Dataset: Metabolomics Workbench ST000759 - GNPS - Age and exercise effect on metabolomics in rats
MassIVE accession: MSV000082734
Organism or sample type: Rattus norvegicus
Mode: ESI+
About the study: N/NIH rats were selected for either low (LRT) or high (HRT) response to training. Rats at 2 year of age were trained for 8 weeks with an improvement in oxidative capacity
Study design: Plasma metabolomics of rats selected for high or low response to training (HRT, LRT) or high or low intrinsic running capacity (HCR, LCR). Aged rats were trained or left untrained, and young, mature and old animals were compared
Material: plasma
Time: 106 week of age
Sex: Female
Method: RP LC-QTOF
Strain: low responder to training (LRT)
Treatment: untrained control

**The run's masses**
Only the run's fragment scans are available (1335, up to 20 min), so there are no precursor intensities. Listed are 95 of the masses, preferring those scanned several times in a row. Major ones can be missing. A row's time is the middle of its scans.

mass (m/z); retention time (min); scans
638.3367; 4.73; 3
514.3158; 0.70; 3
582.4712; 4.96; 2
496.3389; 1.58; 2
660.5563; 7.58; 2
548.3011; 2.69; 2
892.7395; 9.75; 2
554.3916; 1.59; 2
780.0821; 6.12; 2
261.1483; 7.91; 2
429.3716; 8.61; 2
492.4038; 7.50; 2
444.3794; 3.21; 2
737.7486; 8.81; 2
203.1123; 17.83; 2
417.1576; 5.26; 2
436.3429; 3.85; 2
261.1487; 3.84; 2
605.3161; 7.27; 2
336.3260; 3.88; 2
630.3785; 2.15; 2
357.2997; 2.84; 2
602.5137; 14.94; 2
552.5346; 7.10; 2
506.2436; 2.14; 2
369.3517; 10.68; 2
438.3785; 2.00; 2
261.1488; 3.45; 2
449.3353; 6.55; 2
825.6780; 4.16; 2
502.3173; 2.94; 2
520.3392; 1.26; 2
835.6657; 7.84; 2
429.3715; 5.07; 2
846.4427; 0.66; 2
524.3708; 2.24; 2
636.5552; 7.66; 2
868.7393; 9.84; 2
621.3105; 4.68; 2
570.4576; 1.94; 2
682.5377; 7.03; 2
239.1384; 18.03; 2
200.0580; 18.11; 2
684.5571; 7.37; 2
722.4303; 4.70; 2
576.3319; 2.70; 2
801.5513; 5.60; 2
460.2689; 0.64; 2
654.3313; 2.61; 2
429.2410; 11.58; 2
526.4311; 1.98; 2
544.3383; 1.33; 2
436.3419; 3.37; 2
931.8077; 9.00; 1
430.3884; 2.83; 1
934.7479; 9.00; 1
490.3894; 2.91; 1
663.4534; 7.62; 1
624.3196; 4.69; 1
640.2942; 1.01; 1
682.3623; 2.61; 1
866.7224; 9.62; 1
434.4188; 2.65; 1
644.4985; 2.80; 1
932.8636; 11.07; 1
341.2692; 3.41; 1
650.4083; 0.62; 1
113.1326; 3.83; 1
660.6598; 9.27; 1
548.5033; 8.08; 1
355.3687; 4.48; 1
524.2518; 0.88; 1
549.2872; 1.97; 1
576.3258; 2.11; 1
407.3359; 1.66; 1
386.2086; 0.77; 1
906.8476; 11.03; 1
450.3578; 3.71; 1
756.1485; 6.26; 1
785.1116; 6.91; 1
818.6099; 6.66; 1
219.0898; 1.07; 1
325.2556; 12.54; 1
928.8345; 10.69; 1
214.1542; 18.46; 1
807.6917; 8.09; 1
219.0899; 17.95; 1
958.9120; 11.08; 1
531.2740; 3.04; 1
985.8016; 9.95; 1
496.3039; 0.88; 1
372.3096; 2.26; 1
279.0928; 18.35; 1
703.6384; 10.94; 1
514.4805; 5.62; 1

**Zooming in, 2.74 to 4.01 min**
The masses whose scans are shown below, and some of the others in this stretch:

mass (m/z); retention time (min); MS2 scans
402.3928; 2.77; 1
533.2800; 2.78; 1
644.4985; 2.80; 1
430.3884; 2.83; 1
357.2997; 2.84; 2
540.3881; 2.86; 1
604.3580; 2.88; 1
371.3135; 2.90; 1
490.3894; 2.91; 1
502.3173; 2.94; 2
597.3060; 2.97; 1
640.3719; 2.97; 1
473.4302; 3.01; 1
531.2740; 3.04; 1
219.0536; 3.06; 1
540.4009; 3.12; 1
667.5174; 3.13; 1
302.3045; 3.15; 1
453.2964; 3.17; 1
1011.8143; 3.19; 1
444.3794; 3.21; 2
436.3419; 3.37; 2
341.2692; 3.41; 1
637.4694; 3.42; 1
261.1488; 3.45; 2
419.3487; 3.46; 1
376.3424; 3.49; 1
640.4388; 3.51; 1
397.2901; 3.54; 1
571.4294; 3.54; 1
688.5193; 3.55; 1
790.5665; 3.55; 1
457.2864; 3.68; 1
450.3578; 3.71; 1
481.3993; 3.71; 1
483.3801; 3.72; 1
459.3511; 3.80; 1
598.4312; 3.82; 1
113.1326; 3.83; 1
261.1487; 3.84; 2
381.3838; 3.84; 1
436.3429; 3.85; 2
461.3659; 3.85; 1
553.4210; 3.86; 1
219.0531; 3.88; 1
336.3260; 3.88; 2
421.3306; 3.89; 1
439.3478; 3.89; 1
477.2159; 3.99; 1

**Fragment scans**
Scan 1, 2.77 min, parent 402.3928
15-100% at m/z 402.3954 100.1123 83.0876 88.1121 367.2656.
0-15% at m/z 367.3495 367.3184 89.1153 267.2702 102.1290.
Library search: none. Tentative formulas, best first: C24H52NO3+, score 0.20. Low-mass fragments fit 100.1123 C6H14N+, 88.1121 C5H14N+.

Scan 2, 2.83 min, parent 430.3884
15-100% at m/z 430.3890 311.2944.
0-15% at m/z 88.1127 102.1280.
Tentative composition C25H52NO4+. This scan alone may not settle the call.
Assigned peaks:
m/z 88.1127 C5H14N+
m/z 102.1280 C6H16N+
m/z 311.2944 C20H39O2+
m/z 430.3890 precursor

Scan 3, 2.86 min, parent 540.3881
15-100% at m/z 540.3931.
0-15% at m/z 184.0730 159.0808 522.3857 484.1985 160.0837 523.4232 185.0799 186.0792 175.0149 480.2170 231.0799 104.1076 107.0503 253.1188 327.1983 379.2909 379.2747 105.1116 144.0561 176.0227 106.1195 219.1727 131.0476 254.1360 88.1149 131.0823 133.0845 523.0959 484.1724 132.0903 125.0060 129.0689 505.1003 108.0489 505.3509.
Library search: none. No confident formula. Low-mass fragments fit 107.0503 C7H7O+, 104.1076 C5H14NO+. Commonly read as 104.1076 (choline), though other structures fit.

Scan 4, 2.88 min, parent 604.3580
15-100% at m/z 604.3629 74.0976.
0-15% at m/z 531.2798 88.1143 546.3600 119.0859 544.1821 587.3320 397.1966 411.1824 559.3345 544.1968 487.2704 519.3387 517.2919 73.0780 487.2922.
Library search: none. No confident formula. Precursor loses NH3 to 587.3320. Low-mass fragments fit 119.0859 C9H11+.

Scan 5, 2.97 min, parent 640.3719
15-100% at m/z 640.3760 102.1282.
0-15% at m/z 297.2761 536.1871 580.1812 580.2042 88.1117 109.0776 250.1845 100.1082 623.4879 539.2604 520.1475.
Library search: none. No confident formula. Low-mass fragments fit 102.1282 C6H16N+, 88.1117 C5H14N+.

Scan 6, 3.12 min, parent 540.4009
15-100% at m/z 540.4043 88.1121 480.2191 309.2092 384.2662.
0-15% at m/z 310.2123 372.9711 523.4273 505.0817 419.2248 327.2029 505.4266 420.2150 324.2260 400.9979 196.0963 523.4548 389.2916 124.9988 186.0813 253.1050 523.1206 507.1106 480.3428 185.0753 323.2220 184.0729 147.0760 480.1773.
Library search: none. No confident formula. Low-mass fragments fit 147.0760 C5H11N2O3+, 88.1121 C5H14N+.

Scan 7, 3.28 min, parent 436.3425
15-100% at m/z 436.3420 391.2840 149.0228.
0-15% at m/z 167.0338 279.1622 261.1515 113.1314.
Ion C26H46NO4+, likely [M+NH4]+ of C26H42O4; structure open. Class: Benzene and substituted derivatives.
Assigned peaks:
m/z 149.0228 C8H5O3+
m/z 167.0338 C8H7O4+
m/z 391.2840 C24H39O4+
m/z 436.3420 precursor

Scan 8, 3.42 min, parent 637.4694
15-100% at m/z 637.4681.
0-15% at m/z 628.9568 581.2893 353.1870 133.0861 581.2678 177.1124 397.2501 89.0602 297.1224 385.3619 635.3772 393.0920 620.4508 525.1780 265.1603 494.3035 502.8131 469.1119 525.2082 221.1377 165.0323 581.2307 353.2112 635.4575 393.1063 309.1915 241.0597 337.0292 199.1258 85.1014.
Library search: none. No confident formula. Low-mass fragments fit 89.0602 C4H9O2+, 85.1014 C6H13+. Commonly read as 89.0602 (polyethylene glycol unit), though other structures fit.

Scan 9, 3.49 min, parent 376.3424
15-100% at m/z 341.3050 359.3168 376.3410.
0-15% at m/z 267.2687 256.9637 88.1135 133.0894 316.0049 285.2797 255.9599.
A weak lead: MG 18:0, C21H42O4, [M+NH4]+.
Assigned peaks:
m/z 267.2687 C18H35O+
m/z 285.2797 C18H37O2+
m/z 341.3050 C21H41O3+
m/z 359.3168 C21H43O4+
m/z 376.3410 precursor

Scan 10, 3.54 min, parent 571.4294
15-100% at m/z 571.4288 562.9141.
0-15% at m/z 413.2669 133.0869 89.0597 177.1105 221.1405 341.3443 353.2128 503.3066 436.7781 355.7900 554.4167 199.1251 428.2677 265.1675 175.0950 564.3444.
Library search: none. No confident formula. Low-mass fragments fit 133.0869 C6H13O3+, 89.0597 C4H9O2+. Commonly read as 133.0869 (polyethylene glycol unit), 89.0597 (polyethylene glycol unit), though other structures fit.

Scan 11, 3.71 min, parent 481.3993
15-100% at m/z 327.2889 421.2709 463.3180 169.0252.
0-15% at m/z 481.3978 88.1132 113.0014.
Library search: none. Tentative formulas, best first: C28H53N2O4+, score 0.24. Low-mass fragments fit 88.1132 C5H14N+.

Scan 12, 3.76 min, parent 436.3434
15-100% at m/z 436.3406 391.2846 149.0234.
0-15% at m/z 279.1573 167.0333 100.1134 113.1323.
Ion C26H46NO4+, likely [M+NH4]+ of C26H42O4; structure open. Class: Benzene and substituted derivatives.
Assigned peaks:
m/z 113.1323 C8H17+
m/z 149.0234 C8H5O3+
m/z 391.2846 C24H39O4+
m/z 436.3406 precursor

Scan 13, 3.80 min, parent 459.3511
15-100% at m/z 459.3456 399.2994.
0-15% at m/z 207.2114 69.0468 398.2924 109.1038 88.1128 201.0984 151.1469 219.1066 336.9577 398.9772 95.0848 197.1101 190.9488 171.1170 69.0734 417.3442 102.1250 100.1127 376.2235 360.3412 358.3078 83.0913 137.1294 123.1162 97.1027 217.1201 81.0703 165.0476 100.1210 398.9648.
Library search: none. No confident formula. Low-mass fragments fit 171.1170 C13H15+, 123.1162 C9H15+, 100.1127 C6H14N+, 88.1128 C5H14N+, 81.0703 C6H9+.

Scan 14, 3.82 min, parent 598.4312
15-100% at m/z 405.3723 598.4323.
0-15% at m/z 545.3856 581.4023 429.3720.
Ion C33H60NO8+, likely [M+NH4]+ of C33H56O8; structure open.
Assigned peaks:
m/z 405.3723 C27H49O2+
m/z 429.3720 C29H49O2+
m/z 545.3856 C33H53O6+
m/z 598.4323 precursor
Candidates for C33H56O8 [M+NH4]+, with the chance of each:
CCCCCCCCCCCCCCCCCCCCCc1cc(O)cc(OC2OC(C(=O)O)C(O)C(O)C2O)c1 (in silico) (0.21)
not listed (0.79)

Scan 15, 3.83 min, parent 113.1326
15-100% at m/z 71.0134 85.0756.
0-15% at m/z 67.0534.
Tentative composition C8H17+.

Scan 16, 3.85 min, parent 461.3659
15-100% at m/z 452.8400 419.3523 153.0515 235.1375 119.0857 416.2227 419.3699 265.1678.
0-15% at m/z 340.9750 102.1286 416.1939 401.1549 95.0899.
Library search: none. No confident formula. Low-mass fragments fit 119.0857 C9H11+, 102.1286 C6H16N+.

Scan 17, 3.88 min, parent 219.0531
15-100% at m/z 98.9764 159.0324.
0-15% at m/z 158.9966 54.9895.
Likely metal adduct ion.

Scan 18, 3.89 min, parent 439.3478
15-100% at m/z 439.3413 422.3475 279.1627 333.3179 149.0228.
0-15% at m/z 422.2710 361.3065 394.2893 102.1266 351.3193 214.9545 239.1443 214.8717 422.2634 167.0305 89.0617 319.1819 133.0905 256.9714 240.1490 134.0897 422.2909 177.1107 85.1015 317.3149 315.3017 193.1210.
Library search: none. No confident formula. Precursor loses C2H7N to 394.2893. Low-mass fragments fit 85.1015 C6H13+.

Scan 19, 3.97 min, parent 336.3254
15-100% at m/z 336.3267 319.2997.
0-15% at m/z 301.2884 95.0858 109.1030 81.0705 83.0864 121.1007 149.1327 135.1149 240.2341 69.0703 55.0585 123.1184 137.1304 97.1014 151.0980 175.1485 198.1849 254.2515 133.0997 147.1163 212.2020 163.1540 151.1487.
Ion formula C22H42NO+; adduct and structure open.
Assigned peaks:
m/z 69.0703 C5H9+
m/z 81.0705 C6H9+
m/z 83.0864 C6H11+
m/z 95.0858 C7H11+
m/z 97.1014 C7H13+
m/z 121.1007 C9H13+
m/z 147.1163 C11H15+
m/z 149.1327 C11H17+
m/z 151.1487 C11H19+
m/z 175.1485 C13H19+
m/z 198.1849 C12H24NO+
m/z 212.2020 C13H26NO+
m/z 240.2341 C15H30NO+
m/z 301.2884 C22H37+
m/z 319.2997 C22H39O+
m/z 336.3267 precursor

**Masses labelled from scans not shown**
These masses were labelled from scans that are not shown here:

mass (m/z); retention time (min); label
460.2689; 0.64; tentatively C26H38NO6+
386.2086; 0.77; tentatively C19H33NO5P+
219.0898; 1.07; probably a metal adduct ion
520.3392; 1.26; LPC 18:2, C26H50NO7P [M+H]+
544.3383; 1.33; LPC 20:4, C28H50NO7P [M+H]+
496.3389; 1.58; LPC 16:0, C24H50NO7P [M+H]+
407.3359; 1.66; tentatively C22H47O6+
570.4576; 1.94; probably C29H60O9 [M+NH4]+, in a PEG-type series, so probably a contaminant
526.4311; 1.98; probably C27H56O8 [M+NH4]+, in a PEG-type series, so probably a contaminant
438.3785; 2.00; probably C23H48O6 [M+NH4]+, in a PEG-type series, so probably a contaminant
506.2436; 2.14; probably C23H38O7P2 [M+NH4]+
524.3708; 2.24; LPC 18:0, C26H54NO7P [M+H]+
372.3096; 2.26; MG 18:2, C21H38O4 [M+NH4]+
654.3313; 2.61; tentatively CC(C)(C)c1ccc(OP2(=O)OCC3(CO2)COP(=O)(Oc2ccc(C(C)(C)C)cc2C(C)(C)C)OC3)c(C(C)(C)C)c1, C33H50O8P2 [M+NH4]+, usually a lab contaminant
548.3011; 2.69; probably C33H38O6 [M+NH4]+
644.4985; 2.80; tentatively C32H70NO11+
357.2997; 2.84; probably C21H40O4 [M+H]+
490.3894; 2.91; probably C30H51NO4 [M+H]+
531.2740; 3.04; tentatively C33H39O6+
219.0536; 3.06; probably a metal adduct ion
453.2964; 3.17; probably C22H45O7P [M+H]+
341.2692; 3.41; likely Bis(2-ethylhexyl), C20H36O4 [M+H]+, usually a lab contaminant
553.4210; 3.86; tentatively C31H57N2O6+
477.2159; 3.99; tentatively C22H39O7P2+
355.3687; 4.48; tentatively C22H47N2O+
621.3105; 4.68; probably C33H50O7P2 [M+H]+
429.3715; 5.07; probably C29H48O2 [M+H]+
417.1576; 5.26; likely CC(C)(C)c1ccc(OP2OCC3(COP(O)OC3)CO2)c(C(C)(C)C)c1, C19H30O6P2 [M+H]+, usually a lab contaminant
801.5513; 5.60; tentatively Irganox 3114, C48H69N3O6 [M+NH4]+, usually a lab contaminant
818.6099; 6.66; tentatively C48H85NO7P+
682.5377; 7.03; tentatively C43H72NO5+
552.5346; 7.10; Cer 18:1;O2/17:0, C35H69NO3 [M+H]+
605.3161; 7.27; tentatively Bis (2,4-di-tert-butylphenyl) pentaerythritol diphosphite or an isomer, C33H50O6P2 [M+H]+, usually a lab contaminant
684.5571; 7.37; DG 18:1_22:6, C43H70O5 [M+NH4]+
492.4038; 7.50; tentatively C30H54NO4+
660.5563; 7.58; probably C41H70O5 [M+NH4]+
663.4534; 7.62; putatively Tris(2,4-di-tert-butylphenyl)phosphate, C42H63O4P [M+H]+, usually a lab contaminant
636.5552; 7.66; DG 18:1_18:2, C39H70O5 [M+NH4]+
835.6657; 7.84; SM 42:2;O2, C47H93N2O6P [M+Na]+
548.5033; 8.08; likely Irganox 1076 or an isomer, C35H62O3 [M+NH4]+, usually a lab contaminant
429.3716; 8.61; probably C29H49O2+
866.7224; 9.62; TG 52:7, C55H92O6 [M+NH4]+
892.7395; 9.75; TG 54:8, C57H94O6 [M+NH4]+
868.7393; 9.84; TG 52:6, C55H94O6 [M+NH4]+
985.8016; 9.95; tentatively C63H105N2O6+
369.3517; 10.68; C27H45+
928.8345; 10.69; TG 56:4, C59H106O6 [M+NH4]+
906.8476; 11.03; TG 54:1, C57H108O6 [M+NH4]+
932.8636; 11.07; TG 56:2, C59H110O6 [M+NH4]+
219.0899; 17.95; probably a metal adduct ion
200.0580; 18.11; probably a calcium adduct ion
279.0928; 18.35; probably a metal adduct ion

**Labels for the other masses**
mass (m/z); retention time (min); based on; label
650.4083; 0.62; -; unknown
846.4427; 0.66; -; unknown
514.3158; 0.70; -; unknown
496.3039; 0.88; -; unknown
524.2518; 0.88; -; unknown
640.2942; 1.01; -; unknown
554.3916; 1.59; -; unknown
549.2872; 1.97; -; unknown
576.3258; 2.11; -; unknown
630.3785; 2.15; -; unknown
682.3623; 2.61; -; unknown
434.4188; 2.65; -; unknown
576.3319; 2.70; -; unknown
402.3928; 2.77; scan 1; unknown
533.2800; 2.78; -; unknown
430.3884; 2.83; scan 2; tentatively C25H52NO4+
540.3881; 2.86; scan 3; unknown
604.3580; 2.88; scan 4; unknown
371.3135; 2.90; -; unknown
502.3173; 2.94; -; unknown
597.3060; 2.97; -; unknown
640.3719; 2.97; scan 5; unknown
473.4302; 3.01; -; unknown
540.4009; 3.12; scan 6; unknown
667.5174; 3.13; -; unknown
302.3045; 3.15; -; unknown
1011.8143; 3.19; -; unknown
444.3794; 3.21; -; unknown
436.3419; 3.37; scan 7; probably C26H42O4 [M+NH4]+
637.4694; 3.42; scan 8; unknown
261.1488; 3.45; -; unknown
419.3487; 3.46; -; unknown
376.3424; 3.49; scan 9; tentatively MG 18:0, C21H42O4 [M+NH4]+
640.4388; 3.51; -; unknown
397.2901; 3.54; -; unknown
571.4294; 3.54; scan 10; unknown
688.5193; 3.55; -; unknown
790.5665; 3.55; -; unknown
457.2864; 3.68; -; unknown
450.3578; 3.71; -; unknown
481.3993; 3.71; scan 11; unknown
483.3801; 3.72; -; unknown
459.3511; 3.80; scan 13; unknown
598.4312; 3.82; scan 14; probably C33H56O8 [M+NH4]+
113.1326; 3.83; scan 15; tentatively C8H17+
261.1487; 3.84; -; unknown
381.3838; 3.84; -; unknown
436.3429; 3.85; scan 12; probably C26H42O4 [M+NH4]+
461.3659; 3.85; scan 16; unknown
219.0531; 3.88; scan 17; probably a metal adduct ion
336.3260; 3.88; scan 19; C22H42NO+
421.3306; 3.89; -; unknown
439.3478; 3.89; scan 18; unknown
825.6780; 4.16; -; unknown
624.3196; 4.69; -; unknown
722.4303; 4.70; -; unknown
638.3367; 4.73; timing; probably [M+NH4]+ of the molecule that gives 621.3105 (C33H50O7P2)
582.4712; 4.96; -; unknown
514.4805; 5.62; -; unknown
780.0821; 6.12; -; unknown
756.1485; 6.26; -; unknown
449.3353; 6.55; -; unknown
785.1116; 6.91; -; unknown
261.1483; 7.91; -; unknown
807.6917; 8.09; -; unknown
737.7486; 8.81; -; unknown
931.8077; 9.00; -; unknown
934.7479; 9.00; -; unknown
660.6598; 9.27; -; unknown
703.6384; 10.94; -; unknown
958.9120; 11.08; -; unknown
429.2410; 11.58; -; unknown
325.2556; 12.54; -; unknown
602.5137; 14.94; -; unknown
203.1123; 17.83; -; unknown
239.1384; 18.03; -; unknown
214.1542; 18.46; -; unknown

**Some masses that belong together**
- At 4.68 min, 2 masses probably come from one molecule, C33H50O7P2: 621.3105 [M+H]+ and 638.3367 [M+NH4]+.